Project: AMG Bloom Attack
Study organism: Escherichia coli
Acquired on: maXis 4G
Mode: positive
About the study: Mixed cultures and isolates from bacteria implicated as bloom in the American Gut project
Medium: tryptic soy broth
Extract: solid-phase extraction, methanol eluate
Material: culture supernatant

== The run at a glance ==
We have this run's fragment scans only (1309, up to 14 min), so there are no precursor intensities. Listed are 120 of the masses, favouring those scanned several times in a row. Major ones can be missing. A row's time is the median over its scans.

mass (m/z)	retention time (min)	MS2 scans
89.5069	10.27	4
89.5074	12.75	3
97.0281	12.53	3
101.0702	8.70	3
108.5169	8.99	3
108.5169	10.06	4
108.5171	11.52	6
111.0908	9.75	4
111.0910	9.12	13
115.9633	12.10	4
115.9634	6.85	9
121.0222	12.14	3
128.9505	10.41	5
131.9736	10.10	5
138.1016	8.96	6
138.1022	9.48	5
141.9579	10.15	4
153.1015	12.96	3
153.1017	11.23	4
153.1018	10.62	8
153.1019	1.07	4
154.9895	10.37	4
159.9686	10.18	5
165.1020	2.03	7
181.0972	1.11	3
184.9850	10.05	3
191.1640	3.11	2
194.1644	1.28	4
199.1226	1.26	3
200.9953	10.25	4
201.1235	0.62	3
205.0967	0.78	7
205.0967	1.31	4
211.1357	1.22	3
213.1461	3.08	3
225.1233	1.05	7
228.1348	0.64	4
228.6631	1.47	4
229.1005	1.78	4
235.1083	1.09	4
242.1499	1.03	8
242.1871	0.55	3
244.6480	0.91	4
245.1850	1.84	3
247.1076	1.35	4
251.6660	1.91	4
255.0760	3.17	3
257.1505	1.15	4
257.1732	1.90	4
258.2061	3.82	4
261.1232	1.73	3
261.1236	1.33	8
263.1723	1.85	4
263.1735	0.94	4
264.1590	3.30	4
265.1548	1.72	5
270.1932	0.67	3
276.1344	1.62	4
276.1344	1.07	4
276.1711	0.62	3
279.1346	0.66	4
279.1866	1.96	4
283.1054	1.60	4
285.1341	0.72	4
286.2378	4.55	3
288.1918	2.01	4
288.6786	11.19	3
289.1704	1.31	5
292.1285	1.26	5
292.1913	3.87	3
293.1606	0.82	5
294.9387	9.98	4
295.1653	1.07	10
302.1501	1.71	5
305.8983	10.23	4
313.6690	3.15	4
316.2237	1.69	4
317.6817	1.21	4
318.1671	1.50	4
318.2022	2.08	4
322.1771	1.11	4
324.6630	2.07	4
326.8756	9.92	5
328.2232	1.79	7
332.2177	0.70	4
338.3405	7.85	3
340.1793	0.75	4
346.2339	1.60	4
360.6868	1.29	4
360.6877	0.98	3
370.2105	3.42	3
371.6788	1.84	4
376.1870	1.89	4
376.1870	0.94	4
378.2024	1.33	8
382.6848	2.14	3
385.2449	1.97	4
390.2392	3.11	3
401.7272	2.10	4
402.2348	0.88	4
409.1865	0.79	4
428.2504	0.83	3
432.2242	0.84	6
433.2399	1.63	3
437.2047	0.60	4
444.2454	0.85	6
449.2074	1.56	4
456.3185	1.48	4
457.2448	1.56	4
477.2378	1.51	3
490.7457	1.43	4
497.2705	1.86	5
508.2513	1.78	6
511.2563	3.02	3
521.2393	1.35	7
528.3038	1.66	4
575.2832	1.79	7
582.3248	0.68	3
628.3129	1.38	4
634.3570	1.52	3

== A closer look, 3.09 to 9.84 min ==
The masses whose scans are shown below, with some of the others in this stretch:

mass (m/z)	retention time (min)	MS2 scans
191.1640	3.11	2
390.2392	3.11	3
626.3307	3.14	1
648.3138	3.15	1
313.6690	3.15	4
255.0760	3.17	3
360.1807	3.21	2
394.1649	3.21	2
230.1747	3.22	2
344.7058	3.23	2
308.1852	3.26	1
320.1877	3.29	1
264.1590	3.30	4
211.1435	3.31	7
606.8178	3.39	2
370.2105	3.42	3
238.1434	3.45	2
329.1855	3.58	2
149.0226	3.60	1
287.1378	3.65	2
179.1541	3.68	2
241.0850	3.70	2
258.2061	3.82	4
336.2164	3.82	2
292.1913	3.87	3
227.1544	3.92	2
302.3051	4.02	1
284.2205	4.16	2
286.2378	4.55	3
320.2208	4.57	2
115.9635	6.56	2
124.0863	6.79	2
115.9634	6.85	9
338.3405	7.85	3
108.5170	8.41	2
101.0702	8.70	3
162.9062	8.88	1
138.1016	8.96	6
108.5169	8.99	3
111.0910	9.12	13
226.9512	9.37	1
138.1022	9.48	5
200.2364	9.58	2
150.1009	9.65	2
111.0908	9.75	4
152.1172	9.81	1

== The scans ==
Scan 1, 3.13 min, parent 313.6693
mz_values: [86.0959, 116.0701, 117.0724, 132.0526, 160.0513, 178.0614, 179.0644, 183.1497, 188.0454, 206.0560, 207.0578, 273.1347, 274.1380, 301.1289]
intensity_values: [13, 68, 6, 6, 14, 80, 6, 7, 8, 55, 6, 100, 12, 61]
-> Low-mass fragments fit 86.0959 C5H12N+.

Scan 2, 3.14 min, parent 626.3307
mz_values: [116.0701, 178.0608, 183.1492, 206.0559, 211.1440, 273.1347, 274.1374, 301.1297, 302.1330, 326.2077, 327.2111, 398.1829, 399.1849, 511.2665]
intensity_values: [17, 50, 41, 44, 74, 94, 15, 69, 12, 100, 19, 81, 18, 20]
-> Likely formula C31H43N7O7 ([M+H]+, ion C31H44N7O7+). Likely class: Carboxylic acids and derivatives.
Peak assignments:
  116.0701: C5H10NO2+
  178.0608: C8H8N3O2+
  183.1492: C10H19N2O+
  206.0559: C9H8N3O3+
  211.1440: C11H19N2O2+
  398.1829: C20H24N5O4+

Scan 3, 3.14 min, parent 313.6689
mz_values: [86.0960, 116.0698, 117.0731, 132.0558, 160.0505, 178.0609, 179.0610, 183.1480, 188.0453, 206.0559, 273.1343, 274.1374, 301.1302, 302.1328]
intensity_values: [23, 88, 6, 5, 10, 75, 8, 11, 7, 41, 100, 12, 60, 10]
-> Low-mass fragments fit 86.0960 C5H12N+. Possible markers: 86.0960 (leucine or isoleucine immonium).

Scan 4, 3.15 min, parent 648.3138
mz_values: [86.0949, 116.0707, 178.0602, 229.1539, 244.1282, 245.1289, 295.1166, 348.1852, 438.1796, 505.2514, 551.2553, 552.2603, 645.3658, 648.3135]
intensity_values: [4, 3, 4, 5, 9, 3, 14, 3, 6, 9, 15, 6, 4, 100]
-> Elutes with scan 2, and the two masses fit one molecule, C31H43N7O7, as [M+H]+ there and [M+Na]+ here. So this ion is probably C31H43N7NaO7+.
Peak assignments:
  86.0949: C5H12N+
  116.0707: C5H10NO2+
  648.3135: C31H43N7NaO7+ (precursor)

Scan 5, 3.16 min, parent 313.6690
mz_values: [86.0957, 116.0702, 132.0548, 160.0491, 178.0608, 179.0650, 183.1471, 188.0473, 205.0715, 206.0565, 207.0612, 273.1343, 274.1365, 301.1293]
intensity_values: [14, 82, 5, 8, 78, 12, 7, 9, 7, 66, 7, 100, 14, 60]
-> Low-mass fragments fit 86.0957 C5H12N+.

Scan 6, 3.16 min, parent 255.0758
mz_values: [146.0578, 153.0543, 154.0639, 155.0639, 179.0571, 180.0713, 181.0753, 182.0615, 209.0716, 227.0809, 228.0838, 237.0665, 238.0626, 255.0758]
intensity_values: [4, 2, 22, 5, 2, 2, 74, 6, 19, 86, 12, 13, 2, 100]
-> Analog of 11-Hydroxycanthin-6-one (O=c1cccc2c1c1cc[nH]c3ccc(=O)n2c31); mass difference +18.0106, +H2O. 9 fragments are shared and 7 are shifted. Ion formula C14H11N2O3+. Most simply water added: a hydrated form, or a less dehydrated ion of the same compound, position undetermined. The link is tentative.
Peak assignments:
  146.0578: C9H8NO+ (C5H3NO2 lost)
  154.0639: C11H8N+ (C3H3NO3 lost)
  181.0753: C12H9N2+ (C2H2O3 lost)
  209.0716: C13H9N2O+ (CH2O2 lost)
  227.0809: C13H11N2O2+ (CO lost)
  237.0665: C14H9N2O2+ (H2O lost)
  255.0758: C14H11N2O3+ (precursor)

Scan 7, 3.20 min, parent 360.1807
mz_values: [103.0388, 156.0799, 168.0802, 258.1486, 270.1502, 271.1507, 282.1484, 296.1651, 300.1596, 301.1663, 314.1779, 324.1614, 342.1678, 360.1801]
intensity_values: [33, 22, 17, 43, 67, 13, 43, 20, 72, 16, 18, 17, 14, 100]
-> Likely formula C20H25NO5 ([M+H]+, ion C20H26NO5+).
Peak assignments:
  103.0388: C4H7O3+
  156.0799: C11H10N+
  168.0802: C12H10N+ (C8H16O5 lost)
  258.1486: C16H20NO2+ (C4H6O3 lost)
  270.1502: C17H20NO2+ (C3H6O3 lost)
  282.1484: C18H20NO2+ (C2H6O3 lost)
  296.1651: C19H22NO2+ (CH2O2 + H2O lost)
  300.1596: C18H22NO3+ (C2H4O2 lost)
  324.1614: C20H22NO3+ (2 H2O lost)
  342.1678: C20H24NO4+ (H2O lost)

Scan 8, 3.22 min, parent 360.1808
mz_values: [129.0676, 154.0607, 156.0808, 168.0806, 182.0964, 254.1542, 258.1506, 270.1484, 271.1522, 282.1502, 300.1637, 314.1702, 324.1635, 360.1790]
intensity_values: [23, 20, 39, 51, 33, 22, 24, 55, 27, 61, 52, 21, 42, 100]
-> Tentative composition C20H26NO5+.
Peak assignments:
  129.0676: C10H9+
  156.0808: C11H10N+
  168.0806: C12H10N+ (C8H16O5 lost)
  182.0964: C13H12N+ (C7H14O5 lost)
  254.1542: C17H20NO+ (C3H6O4 lost)
  270.1484: C17H20NO2+ (C3H6O3 lost)
  282.1502: C18H20NO2+ (C2H6O3 lost)
  360.1790: C20H26NO5+ (precursor)

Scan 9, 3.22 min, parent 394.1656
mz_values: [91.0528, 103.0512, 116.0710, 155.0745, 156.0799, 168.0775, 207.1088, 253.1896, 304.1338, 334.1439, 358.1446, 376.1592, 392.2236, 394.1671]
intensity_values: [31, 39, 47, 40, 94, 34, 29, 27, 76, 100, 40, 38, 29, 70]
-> Tentative composition C23H24NO5+.
Peak assignments:
  91.0528: C7H7+
  116.0710: C5H10NO2+
  156.0799: C11H10N+
  304.1338: C20H18NO2+ (C3H6O3 lost)
  334.1439: C21H20NO3+ (C2H4O2 lost)
  358.1446: C23H20NO3+ (2 H2O lost)
  394.1671: C23H24NO5+ (precursor)
Candidates for C23H23NO5 [M+H]+, with the chance of each:
  COc1cc(C(=O)c2cc(-c3ccc[nH]3)ccc2CC(C)=O)cc(CO)c1OC (10%)
  none of these (90%)

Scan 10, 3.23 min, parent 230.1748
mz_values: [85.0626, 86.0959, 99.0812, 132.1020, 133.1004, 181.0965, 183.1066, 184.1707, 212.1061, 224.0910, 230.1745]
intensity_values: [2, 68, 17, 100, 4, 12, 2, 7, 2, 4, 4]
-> Likely formula C12H23NO3 ([M+H]+, ion C12H24NO3+). Likely class: Carboxylic acids and derivatives.
Peak assignments:
  86.0959: C5H12N+ (C7H12O3 lost)
  99.0812: C6H11O+ (C6H13NO2 lost)
  132.1020: C6H14NO2+ (C6H10O lost)
  133.1004: C10H13+
  184.1707: C11H22NO+ (CH2O2 lost)
  230.1745: C12H24NO3+ (precursor)

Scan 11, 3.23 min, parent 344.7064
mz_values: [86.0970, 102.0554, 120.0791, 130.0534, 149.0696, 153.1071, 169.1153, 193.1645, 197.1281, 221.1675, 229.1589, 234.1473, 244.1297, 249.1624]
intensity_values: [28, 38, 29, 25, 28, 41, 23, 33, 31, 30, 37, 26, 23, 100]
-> Low-mass fragments fit 102.0554 C4H8NO2+, 86.0970 C5H12N+. Possible markers: 86.0970 (leucine or isoleucine immonium).

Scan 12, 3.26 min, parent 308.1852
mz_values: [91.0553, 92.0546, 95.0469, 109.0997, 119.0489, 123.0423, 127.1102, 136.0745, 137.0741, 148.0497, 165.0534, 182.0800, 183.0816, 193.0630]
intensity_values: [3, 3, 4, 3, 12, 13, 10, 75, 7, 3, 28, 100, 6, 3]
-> C17H25NO4, [M+H]+: Tyr-C8:0 or an isomer (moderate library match). CCCCCCCC(=O)NC(Cc1ccc(O)cc1)C(=O)O. Compound class: Carboxylic acids and derivatives.
Peak assignments:
  91.0553: C7H7+
  109.0997: C8H13+ (C9H13NO4 lost)
  119.0489: C8H7O+ (C9H19NO3 lost)
  123.0423: C7H7O2+ (C10H19NO2 lost)
  127.1102: C8H15O+ (C9H11NO3 lost)
  136.0745: C8H10NO+ (C9H16O3 lost)
  165.0534: C9H9O3+ (C8H17NO lost)
  182.0800: C9H12NO3+ (C8H14O lost)

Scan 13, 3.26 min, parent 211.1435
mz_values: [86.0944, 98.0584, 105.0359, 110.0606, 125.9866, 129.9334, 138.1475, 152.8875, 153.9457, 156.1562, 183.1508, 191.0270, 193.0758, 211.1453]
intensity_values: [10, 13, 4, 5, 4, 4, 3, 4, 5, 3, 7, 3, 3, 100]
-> Ion formula C11H19N2O2+; adduct and structure open. A better scan would help confirm this.

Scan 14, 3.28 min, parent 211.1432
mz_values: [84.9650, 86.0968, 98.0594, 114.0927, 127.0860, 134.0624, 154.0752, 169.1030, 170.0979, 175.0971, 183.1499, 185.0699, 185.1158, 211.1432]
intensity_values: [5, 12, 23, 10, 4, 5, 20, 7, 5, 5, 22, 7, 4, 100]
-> Tentatively Cyclo(proline-leucine), CC(C)CC1NC(=O)C2CCCN2C1=O or a related isomer (C11H18N2O2, [M+H]+).

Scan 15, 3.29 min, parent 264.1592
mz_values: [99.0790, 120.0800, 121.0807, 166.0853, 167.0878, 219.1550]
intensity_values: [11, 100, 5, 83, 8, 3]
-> C15H21NO3, seen as [M+H]+. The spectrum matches Phe-C6:0, CCCCCC(=O)NC(Cc1ccccc1)C(=O)O (MSI level 2).
Peak assignments:
  99.0790: C6H11O+ (C9H11NO2 lost)
  120.0800: C8H10N+ phenylalanine immonium
  166.0853: C9H12NO2+ (C6H10O lost)

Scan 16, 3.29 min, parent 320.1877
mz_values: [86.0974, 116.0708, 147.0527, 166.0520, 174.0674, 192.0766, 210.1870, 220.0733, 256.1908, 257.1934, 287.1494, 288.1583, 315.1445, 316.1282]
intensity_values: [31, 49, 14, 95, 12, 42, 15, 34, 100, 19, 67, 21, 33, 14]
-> Likely formula C15H29NO4S ([M+H]+, ion C15H30NO4S+). Likely class: Carboxylic acids and derivatives.
Peak assignments:
  86.0974: C5H12N+
  116.0708: C5H10NO2+
  166.0520: C5H12NO3S+ (C10H18O lost)
  256.1908: C14H26NO3+ (CH4OS lost)
Candidates for C15H29NO4S [M+H]+, with the chance of each:
  2-(decanoylamino)-4-methylsulfinylbutanoic acid, CCCCCCCCCC(=O)NC(CCS(C)=O)C(=O)O (in silico) (10%)
  none of these (90%)

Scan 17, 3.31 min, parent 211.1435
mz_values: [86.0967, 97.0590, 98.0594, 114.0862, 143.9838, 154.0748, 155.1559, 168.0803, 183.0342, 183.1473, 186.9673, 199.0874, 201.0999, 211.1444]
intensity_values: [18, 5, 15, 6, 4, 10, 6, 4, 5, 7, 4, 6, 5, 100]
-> Likely formula C11H18N2O2 ([M+H]+, ion C11H19N2O2+).

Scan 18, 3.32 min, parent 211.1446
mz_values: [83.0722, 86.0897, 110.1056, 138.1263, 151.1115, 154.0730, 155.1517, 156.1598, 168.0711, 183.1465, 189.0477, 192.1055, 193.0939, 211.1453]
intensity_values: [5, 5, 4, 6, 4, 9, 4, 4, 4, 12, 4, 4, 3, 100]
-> Likely formula C11H18N2O2 ([M+H]+, ion C11H19N2O2+).

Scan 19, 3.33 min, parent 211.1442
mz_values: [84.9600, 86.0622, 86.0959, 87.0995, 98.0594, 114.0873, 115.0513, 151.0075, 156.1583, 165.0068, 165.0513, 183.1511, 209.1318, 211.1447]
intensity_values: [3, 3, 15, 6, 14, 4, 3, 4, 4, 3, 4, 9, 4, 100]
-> Likely formula C11H18N2O2 ([M+H]+, ion C11H19N2O2+).

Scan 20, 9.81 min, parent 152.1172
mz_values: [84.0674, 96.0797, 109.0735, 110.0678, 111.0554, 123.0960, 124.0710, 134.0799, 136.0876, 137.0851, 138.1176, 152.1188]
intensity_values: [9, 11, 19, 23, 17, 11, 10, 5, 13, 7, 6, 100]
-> No annotation.

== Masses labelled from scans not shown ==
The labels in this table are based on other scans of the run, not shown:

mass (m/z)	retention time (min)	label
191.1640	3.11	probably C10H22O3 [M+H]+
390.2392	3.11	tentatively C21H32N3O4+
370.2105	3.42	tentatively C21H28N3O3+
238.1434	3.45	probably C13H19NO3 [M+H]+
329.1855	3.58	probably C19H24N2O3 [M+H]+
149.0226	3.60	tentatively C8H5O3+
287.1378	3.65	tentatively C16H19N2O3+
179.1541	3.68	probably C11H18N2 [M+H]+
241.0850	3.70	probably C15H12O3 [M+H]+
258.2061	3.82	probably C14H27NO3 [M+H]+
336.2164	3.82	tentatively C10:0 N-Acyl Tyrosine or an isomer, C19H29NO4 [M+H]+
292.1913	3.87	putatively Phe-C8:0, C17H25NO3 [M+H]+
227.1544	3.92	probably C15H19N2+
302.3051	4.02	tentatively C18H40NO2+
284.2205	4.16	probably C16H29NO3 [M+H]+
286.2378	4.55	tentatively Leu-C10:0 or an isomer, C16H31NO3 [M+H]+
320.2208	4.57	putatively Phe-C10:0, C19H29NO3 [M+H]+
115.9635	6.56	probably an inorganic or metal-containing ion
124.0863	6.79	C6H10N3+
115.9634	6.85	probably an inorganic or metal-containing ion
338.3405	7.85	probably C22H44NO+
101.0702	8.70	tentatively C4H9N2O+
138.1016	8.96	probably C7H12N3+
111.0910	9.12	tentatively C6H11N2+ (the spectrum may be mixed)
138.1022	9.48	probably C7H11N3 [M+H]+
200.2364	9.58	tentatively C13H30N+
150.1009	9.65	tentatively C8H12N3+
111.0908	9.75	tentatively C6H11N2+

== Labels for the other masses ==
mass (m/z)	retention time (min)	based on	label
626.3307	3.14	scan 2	probably C31H43N7O7 [M+H]+
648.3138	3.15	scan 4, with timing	probably [M+Na]+ of the molecule that gives 626.3307 (C31H43N7O7)
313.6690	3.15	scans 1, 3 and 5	unknown
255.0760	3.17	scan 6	C14H11N2O3+
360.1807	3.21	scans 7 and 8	probably C20H25NO5 [M+H]+
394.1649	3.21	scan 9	tentatively C23H24NO5+
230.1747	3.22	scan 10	probably C12H23NO3 [M+H]+
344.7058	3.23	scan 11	unknown
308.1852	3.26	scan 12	tentatively Tyr-C8:0 or an isomer, C17H25NO4 [M+H]+
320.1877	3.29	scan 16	probably C15H29NO4S [M+H]+
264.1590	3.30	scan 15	putatively Phe-C6:0, C15H21NO3 [M+H]+
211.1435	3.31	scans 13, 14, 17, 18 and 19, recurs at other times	tentatively Cyclo(proline-leucine) or an isomer, C11H18N2O2 [M+H]+ (perhaps background, or a peak's tail)
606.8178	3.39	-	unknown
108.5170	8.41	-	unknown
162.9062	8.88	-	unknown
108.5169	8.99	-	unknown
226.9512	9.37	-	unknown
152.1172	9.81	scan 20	unknown

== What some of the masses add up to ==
- At 3.14 min, 2 masses probably come from one molecule, C31H43N7O7: 626.3307 [M+H]+ and 648.3138 [M+Na]+.